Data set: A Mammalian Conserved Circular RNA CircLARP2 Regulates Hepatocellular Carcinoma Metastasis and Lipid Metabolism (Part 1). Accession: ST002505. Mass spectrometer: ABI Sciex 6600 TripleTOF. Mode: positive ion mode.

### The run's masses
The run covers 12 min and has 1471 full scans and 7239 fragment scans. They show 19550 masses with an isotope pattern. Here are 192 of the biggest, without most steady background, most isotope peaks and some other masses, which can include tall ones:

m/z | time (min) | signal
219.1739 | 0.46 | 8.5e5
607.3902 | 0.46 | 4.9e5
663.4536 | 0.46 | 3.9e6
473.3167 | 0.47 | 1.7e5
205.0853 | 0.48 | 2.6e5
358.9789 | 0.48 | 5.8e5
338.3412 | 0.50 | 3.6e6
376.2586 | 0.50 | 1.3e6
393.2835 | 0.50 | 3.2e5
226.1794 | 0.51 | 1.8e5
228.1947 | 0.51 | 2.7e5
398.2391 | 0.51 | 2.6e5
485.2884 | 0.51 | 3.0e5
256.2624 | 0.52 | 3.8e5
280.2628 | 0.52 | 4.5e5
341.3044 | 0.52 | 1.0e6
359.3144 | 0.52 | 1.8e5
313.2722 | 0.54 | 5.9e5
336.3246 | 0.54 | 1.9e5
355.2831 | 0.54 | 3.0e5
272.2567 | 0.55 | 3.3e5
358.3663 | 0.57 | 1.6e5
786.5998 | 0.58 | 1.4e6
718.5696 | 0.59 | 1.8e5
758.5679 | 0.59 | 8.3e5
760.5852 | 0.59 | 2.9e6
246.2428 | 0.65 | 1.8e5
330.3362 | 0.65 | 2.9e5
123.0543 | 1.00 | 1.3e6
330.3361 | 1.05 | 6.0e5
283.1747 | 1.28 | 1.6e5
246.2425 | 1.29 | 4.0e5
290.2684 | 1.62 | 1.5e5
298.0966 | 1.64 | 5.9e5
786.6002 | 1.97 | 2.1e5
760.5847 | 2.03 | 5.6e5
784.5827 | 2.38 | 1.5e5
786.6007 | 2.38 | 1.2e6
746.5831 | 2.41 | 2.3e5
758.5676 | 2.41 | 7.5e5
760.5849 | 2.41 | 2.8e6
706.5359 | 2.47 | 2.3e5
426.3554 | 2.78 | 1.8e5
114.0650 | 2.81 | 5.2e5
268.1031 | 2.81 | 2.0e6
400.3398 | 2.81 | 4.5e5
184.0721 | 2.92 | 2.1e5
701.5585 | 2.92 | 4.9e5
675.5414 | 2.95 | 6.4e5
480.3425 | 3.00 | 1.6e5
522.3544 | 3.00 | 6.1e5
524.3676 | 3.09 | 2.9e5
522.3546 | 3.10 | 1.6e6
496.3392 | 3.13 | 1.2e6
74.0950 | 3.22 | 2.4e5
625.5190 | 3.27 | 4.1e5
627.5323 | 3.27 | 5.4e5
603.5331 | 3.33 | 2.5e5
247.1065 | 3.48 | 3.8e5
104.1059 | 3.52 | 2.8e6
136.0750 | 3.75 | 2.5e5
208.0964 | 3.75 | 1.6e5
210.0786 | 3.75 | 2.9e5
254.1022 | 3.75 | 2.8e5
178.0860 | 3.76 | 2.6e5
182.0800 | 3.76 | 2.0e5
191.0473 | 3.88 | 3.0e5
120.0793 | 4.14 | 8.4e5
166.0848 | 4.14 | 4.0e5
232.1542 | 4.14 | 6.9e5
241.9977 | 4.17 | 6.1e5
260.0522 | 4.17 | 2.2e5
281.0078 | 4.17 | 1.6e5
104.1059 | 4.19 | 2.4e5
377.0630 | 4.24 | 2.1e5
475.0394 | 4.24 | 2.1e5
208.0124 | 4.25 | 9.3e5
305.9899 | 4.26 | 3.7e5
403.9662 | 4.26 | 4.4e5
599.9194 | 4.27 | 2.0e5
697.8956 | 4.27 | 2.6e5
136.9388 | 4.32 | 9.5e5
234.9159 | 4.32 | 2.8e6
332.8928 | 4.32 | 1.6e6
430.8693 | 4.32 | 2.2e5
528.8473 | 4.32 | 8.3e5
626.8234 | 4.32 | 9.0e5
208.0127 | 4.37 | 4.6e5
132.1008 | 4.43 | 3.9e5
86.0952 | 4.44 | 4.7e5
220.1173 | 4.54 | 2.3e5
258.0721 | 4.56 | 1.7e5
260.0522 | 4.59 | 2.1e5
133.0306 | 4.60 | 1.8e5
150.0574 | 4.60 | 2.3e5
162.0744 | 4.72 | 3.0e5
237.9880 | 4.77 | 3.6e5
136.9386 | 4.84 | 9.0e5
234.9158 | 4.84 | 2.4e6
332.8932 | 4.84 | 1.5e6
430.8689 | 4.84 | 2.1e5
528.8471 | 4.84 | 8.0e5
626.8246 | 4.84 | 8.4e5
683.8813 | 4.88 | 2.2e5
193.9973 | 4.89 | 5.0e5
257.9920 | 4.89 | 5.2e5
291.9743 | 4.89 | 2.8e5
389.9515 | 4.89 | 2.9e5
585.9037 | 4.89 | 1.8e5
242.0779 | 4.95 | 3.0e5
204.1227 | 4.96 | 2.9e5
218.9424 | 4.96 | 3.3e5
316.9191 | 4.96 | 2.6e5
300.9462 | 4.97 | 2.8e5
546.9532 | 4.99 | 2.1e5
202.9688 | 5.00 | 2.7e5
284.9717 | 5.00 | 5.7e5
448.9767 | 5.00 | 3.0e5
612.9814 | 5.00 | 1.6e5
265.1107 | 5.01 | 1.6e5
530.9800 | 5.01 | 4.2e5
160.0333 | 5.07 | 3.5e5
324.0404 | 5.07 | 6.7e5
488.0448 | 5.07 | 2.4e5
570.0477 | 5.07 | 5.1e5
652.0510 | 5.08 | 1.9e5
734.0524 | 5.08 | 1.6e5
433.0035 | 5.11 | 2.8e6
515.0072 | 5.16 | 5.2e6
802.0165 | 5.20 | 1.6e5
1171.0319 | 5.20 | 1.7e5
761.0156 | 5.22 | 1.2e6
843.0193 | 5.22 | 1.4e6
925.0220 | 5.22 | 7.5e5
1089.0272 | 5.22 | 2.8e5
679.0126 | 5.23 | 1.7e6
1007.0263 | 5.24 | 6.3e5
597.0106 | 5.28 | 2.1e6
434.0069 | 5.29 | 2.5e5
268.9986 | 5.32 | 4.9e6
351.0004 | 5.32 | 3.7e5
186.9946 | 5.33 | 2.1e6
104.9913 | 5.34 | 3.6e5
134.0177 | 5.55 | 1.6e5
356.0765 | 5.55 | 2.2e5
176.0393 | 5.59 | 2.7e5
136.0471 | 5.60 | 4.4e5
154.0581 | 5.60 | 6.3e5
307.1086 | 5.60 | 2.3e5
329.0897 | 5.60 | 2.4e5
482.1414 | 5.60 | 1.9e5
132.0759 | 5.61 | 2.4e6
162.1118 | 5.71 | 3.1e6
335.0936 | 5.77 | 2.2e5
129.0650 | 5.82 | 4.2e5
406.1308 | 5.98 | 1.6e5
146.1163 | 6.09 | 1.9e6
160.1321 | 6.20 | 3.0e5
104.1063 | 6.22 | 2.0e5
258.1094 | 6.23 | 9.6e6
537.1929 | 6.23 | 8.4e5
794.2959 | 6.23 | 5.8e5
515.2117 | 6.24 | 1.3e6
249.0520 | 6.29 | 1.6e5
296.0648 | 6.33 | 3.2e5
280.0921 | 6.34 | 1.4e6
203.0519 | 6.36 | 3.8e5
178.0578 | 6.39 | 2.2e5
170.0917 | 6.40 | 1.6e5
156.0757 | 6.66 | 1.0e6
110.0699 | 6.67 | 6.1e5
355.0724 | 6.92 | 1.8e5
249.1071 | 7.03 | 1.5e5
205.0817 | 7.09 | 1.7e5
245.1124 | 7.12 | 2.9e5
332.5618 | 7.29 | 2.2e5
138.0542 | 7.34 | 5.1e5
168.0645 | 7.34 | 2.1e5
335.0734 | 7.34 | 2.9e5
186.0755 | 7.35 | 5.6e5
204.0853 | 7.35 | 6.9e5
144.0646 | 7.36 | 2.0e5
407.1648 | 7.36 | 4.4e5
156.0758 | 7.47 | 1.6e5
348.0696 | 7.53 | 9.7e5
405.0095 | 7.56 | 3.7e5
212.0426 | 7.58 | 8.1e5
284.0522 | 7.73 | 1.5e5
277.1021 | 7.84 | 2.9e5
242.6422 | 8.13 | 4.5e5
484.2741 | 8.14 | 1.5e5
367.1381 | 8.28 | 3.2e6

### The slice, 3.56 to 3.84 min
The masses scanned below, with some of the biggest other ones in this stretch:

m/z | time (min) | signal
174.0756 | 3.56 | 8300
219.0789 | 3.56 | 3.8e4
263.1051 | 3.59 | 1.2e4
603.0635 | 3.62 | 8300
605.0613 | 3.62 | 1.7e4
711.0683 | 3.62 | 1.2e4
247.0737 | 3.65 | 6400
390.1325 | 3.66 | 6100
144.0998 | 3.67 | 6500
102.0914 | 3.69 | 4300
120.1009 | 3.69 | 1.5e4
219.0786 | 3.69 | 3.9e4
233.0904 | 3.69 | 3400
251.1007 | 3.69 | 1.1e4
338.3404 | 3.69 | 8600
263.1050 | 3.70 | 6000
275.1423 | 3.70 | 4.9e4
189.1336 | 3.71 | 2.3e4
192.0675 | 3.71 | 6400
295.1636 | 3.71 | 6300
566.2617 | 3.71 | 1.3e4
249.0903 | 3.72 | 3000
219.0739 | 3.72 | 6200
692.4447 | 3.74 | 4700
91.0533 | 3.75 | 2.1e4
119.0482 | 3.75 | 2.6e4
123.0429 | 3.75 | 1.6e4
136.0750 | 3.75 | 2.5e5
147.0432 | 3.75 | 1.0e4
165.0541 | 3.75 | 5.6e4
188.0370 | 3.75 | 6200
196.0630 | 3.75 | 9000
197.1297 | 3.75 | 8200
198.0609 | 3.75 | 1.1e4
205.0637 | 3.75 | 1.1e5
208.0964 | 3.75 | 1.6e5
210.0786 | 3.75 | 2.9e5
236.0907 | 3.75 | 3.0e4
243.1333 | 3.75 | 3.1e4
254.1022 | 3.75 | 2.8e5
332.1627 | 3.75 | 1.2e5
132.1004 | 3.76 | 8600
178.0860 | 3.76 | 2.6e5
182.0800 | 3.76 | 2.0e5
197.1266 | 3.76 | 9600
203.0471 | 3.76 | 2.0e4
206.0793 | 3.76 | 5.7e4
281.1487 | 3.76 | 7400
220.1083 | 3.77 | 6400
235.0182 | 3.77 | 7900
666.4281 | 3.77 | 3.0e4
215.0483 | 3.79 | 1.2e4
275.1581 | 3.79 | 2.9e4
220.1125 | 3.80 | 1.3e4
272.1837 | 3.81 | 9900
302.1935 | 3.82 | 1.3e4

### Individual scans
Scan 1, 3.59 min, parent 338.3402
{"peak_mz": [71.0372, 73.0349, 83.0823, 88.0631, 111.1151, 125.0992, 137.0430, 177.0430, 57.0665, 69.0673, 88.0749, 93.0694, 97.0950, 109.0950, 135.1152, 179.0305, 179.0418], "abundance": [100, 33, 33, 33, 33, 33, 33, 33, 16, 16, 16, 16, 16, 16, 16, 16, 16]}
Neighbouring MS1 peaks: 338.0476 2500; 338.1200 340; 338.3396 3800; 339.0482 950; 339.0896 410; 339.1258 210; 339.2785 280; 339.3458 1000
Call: Best ion formula, uncertain: C22H44NO+. This scan alone may not settle the call. Some main peaks are unassigned, so the spectrum may be mixed.

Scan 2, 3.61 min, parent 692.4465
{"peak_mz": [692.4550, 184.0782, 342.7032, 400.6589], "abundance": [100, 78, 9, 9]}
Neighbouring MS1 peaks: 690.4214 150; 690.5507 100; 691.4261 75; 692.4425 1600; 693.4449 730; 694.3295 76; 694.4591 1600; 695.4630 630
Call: Best ion formula, uncertain: C35H67NO10P+. This scan alone may not settle the call.

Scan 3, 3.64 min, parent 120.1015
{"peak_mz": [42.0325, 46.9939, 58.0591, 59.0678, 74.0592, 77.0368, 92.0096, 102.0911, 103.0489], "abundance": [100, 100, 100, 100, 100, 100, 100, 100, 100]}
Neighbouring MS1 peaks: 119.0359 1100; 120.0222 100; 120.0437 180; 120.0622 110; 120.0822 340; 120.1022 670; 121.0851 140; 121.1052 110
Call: Best ion formula, uncertain: C5H14NO2+. Some main peaks are unassigned, so the spectrum may be mixed. The spectrum may be mixed.

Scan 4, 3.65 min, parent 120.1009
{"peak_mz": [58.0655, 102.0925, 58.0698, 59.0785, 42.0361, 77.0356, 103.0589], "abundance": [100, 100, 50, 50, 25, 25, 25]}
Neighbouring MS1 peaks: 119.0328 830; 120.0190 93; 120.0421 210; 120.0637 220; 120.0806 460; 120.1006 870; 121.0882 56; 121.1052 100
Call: Composition C5H14NO2+; not identified further. This scan alone may not settle the call. The spectrum may be mixed.
Structure candidates for C5H13NO2 [M+H]+, most likely first: 17% 1-hydroxy-2-(trimethylazaniumyl)ethanolate, C[N+](C)(C)CC([O-])O; 83% other
Peaks: 58.0655 = C3H8N+ (C2H6O2 lost); 102.0925 = C5H12NO+ (H2O lost)

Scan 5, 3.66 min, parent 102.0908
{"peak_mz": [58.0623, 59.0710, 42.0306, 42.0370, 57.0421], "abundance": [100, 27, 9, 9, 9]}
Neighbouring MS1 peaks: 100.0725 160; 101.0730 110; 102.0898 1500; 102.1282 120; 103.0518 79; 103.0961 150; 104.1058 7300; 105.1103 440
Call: Best ion formula, uncertain: C5H12NO+. This scan alone may not settle the call. Some main peaks are unassigned, so the spectrum may be mixed.

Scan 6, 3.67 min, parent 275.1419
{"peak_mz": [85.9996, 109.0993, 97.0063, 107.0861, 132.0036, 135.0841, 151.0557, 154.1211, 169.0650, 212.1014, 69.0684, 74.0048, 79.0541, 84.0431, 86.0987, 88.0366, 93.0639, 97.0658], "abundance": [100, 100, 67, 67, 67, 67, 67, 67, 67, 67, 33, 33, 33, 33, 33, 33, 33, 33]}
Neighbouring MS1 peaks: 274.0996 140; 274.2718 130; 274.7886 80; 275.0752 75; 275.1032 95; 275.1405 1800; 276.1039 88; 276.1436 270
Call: Ion C12H23N2O3S+, likely [M+H]+ of C12H22N2O3S; structure open. This scan alone may not settle the call.
Structure candidates for C12H22N2O3S [M+H]+, most likely first: 11% NC(=O)CCCCCCCC1NC(C(=O)O)CS1 (in silico); 89% other
Peaks: 74.0048 = C2H4NS+; 79.0541 = C6H7+; 84.0431 = C4H6NO+; 97.0658 = C6H9O+; 107.0861 = C8H11+; 135.0841 = C6H15OS+; 154.1211 = C9H16NO+; 169.0650 = C4H13N2O3S+

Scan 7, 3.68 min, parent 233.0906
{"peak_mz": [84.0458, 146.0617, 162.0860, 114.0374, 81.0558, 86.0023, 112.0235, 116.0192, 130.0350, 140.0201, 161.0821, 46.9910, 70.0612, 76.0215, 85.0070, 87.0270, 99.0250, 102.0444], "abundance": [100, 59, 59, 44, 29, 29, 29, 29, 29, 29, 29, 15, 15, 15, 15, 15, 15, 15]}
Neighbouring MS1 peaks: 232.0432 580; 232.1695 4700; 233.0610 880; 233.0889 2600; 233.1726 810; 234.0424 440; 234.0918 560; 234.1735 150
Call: Best ion formula, uncertain: C12H13N2O3+. Another ion of the same compound would help confirm this. Some main peaks are unassigned, so the spectrum may be mixed.

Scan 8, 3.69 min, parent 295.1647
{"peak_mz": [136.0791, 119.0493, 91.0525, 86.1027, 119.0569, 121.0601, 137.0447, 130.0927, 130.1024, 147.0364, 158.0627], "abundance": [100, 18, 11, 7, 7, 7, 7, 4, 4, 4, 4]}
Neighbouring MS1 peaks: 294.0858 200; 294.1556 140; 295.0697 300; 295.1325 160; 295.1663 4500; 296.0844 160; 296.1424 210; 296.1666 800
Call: Composition C15H23N2O4+; not identified further. This scan alone may not settle the call. Some main peaks are unassigned, so the spectrum may be mixed.

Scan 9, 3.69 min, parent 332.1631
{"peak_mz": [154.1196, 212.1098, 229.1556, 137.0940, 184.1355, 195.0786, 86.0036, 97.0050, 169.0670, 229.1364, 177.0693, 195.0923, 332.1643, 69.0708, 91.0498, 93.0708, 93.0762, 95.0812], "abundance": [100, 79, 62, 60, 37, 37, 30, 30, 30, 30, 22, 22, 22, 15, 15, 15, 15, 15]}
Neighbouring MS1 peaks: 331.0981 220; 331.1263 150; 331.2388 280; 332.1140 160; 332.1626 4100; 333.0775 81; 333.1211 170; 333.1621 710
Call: By mass alone: 93.0708 C7H9+, 69.0708 C5H9+. Formula: undetermined. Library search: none.

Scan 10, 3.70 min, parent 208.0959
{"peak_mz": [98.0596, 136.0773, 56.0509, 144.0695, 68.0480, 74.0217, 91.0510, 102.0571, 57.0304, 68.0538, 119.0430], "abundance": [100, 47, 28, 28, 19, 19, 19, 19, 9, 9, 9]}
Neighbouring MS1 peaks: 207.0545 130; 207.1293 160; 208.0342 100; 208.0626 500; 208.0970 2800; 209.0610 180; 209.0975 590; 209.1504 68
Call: Best ion formula, uncertain: C11H14NO3+. This scan alone may not settle the call.

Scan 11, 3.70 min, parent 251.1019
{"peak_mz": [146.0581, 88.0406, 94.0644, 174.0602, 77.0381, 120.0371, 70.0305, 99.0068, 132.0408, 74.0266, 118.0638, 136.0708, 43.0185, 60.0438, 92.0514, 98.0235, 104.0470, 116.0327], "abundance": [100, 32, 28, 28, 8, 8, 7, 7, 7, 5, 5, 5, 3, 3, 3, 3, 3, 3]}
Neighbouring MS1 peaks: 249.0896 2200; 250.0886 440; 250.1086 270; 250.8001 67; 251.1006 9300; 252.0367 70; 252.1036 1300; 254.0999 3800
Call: C12H14N2O4, [M+H]+: CC(=O)NC(CC(=O)c1ccccc1N)C(=O)O or an isomer (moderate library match).
Peaks: 60.0438 = C2H6NO+; 88.0406 = C3H6NO2+; 94.0644 = C6H8N+; 98.0235 = C4H4NO2+; 99.0068 = C4H3O3+; 116.0327 = C4H6NO3+

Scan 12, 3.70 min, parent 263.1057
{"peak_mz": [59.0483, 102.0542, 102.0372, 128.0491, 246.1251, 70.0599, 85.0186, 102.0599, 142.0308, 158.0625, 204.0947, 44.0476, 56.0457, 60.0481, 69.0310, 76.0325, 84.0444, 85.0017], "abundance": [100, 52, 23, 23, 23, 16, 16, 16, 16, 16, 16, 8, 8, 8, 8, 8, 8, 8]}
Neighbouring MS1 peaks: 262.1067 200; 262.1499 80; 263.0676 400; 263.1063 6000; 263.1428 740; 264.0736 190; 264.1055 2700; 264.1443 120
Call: Best ion formula, uncertain: C10H19N2O4S+. Another ion of the same compound would help confirm this.
Peaks: 59.0483 = C3H7O+; 84.0444 = C4H6NO+; 102.0372 = C4H8NS+; 102.0542 = C4H8NO2+; 128.0491 = C9H6N+; 142.0308 = C6H8NOS+; 158.0625 = C7H12NOS+

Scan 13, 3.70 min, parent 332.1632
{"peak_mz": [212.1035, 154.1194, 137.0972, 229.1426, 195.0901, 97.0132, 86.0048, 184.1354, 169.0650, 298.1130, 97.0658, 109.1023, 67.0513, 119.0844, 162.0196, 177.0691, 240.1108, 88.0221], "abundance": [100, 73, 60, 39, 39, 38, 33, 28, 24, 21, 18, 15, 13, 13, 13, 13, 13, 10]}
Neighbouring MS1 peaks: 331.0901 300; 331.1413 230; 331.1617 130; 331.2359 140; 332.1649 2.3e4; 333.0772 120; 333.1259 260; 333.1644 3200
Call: By mass alone: 137.0972 C9H13O+, 109.1023 C8H13+, 97.0658 C6H9O+. Formula: undetermined. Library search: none.

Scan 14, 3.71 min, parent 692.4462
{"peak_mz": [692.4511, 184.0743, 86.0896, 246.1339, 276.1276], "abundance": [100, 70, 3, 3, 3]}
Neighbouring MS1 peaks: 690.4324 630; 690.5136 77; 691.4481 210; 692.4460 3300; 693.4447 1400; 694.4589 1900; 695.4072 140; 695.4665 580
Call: Best ion formula, uncertain: C35H67NO10P+.
Peaks: 246.1339 = C11H20NO5+; 692.4511 = C35H67NO10P+ (precursor)

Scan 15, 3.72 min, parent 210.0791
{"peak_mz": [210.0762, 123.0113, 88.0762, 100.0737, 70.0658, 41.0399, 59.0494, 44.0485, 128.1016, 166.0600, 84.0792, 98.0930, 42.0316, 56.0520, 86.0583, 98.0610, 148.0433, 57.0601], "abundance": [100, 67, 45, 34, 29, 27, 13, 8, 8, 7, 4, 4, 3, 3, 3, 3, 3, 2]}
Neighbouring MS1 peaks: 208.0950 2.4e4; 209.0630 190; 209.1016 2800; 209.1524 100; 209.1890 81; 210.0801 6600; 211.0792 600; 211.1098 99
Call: By mass alone: 88.0762 C4H10NO+, 70.0658 C4H8N+, 59.0494 C3H7O+, 44.0485 C2H6N+, 41.0399 C3H5+. Possible markers: 70.0658 (proline immonium). Formula: undetermined. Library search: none.

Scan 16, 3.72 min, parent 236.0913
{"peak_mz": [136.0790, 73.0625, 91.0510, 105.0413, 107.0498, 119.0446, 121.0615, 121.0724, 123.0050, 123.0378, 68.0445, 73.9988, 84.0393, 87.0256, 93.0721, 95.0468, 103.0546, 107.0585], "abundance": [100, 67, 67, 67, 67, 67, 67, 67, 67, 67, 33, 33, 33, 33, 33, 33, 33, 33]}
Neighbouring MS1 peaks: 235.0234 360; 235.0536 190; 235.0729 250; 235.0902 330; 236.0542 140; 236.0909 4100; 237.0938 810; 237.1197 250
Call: Composition C12H14NO4+; not identified further. Another ion of the same compound would help confirm this. Some main peaks are unassigned, so the spectrum may be mixed.

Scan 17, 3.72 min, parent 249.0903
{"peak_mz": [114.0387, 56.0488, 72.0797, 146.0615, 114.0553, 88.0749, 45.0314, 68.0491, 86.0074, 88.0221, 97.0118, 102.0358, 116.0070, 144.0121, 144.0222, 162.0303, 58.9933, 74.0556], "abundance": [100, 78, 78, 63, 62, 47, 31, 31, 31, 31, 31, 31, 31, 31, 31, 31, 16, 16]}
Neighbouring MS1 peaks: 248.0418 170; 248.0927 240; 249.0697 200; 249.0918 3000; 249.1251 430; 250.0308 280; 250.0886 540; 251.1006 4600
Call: Best ion formula, uncertain: C9H17N2O4S+. This scan alone may not settle the call.
Peaks: 56.0488 = C3H6N+; 68.0491 = C4H6N+; 72.0797 = C4H10N+; 88.0221 = C3H6NS+; 88.0749 = C4H10NO+; 97.0118 = C5H5S+; 102.0358 = C4H8NS+; 114.0553 = C5H8NO2+; 144.0121 = C5H6NO2S+

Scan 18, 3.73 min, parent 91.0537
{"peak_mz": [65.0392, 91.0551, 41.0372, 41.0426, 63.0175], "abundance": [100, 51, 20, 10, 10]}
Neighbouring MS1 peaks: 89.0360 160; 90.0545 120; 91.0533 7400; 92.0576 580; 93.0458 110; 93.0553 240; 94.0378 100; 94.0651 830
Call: Composition C7H7+; not identified further. This scan alone may not settle the call.
Peaks: 41.0372 = C3H5+ (C4H2 lost); 65.0392 = C5H5+ (C2H2 lost); 91.0551 = C7H7+ (precursor)

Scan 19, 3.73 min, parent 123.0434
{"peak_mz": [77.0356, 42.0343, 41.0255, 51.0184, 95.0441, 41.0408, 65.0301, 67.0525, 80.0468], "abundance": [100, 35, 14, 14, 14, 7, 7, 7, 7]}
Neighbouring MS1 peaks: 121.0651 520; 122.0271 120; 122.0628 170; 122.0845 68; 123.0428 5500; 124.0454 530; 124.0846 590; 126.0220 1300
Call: Composition C7H7O2+; not identified further. Possibly formed in the source.

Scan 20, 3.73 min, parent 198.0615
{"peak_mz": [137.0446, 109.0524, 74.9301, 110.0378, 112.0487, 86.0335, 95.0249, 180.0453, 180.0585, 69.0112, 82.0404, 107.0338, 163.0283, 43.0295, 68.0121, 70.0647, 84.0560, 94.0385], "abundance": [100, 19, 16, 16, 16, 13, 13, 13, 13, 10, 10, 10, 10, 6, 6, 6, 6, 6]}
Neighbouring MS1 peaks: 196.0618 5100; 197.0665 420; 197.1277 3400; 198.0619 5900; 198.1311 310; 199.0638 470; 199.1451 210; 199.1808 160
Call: Best ion formula, uncertain: C6H8N5O3+. The call may need more than this one scan.
Structure candidates for C6H7N5O3 [M+H]+, most likely first: 24% CN1C(=O)NC2=NNC=NC2(O)C1=O; 3% 2-amino-4-hydroxy-9-methyl-1H-purine-6,8-dione, CN1C(=O)N=C2C(=O)NC(N)=NC21O; 73% other
Peaks: 68.0121 = C3H2NO+; 70.0647 = C4H8N+; 82.0404 = C3H4N3+; 84.0560 = C3H6N3+; 94.0385 = C4H4N3+; 95.0249 = C4H3N2O+; 107.0338 = C4H3N4+ (C2H5NO3 lost); 137.0446 = C5H5N4O+ (CH3NO2 lost)

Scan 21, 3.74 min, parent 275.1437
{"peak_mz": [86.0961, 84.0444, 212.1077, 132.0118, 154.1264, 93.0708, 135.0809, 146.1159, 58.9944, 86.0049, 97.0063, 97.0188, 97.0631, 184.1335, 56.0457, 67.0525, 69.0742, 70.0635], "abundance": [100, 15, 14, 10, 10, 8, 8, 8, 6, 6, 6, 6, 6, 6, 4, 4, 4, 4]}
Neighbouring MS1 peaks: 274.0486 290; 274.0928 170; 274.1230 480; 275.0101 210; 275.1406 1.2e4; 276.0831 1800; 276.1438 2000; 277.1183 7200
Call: Best ion formula, uncertain: C12H23N2O3S+. This scan alone may not settle the call.
Peaks: 58.9944 = C2H3S+; 84.0444 = C4H6NO+; 86.0049 = C3H4NS+; 86.0961 = C5H12N+; 93.0708 = C7H9+; 132.0118 = C4H6NO2S+; 135.0809 = C9H11O+; 184.1335 = C10H18NO2+ (C2H5NOS lost)

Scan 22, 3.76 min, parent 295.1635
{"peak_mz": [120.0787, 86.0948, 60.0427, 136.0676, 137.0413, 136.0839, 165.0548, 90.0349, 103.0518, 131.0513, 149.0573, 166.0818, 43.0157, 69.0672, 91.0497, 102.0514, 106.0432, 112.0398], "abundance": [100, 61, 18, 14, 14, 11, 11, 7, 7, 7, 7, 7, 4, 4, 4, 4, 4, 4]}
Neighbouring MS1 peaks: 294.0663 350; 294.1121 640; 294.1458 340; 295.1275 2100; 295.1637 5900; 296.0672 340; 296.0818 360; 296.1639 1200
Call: [M+H]+ of C15H22N2O4; probably H-Tyr-Leu-OH, CC(C)CC(NC(=O)C(N)Cc1ccc(O)cc1)C(=O)O or a near isomer. This scan alone may not settle the call.
Structure candidates for C15H22N2O4 [M+H]+, most likely first: 36% H-Tyr-Leu-OH, CC(C)CC(NC(=O)C(N)Cc1ccc(O)cc1)C(=O)O; 8% H-Tyr-Ile-OH, CCC(C)C(NC(=O)C(N)Cc1ccc(O)cc1)C(=O)O; 56% other
Peaks: 90.0349 = C6H4N+; 165.0548 = C9H9O3+

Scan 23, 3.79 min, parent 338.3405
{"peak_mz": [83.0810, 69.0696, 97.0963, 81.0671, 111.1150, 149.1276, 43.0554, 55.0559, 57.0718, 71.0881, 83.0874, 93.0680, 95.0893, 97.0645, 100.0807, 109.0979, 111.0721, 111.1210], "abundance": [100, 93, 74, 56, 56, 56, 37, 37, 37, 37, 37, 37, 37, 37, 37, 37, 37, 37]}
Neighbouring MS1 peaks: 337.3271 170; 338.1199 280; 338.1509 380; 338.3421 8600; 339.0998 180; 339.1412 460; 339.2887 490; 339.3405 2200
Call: Best ion formula, uncertain: C22H44NO+. Some main peaks are unassigned, so the spectrum may be mixed.

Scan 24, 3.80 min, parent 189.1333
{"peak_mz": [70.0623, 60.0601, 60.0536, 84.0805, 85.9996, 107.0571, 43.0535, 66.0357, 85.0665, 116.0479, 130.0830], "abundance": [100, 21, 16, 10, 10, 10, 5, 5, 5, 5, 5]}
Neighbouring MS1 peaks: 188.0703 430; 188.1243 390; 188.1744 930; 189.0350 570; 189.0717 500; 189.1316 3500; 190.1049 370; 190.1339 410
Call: By mass alone: 84.0805 C5H10N+. Formula: undetermined. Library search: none.

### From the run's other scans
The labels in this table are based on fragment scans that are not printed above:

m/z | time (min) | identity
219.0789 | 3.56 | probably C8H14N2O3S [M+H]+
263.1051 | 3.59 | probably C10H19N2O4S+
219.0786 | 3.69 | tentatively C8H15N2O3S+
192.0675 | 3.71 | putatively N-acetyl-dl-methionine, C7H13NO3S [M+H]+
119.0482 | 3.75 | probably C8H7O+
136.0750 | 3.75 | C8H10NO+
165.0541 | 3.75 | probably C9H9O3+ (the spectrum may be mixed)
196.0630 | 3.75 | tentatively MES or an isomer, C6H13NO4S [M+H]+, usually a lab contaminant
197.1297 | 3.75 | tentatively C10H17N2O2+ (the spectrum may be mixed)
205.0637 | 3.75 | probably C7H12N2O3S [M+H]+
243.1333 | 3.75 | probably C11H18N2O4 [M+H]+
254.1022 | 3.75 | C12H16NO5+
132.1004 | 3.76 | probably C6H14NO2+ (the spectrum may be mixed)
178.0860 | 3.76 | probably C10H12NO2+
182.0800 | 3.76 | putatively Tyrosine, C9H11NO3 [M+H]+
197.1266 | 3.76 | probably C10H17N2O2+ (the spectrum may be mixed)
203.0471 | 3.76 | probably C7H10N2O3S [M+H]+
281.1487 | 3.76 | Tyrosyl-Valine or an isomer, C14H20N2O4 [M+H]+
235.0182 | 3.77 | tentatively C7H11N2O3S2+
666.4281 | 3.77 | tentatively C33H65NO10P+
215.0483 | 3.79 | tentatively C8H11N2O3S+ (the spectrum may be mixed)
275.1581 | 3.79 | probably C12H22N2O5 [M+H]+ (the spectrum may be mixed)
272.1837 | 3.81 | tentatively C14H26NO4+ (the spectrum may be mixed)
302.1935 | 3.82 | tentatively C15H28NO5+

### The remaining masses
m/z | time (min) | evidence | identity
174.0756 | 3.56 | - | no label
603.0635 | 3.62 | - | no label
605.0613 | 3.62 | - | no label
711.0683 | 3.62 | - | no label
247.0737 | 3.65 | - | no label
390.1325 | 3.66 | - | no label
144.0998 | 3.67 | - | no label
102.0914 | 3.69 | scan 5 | tentatively C5H12NO+ (the spectrum may be mixed)
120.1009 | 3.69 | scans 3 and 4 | tentatively C5H14NO2+ (the spectrum may be mixed)
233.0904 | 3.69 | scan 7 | tentatively C12H13N2O3+ (the spectrum may be mixed)
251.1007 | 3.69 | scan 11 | tentatively CC(=O)NC(CC(=O)c1ccccc1N)C(=O)O or an isomer, C12H14N2O4 [M+H]+
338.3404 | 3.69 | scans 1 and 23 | tentatively C22H44NO+ (the spectrum may be mixed)
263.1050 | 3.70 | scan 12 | tentatively C10H19N2O4S+
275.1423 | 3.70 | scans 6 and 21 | probably C12H22N2O3S [M+H]+
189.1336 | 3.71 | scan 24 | no label
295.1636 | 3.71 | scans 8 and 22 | likely H-Tyr-Leu-OH or an isomer, C15H22N2O4 [M+H]+
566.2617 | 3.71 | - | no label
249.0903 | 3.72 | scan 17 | tentatively C9H17N2O4S+
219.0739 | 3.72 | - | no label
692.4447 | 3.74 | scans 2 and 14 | tentatively C35H67NO10P+
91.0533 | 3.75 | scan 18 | probably C7H7+
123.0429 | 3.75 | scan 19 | probably C7H7O2+
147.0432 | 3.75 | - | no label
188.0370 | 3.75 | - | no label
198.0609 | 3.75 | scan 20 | tentatively C6H8N5O3+
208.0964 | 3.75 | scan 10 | tentatively C11H14NO3+
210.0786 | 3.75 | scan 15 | no label
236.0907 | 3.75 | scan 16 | probably C12H14NO4+ (the spectrum may be mixed)
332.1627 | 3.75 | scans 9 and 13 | no label
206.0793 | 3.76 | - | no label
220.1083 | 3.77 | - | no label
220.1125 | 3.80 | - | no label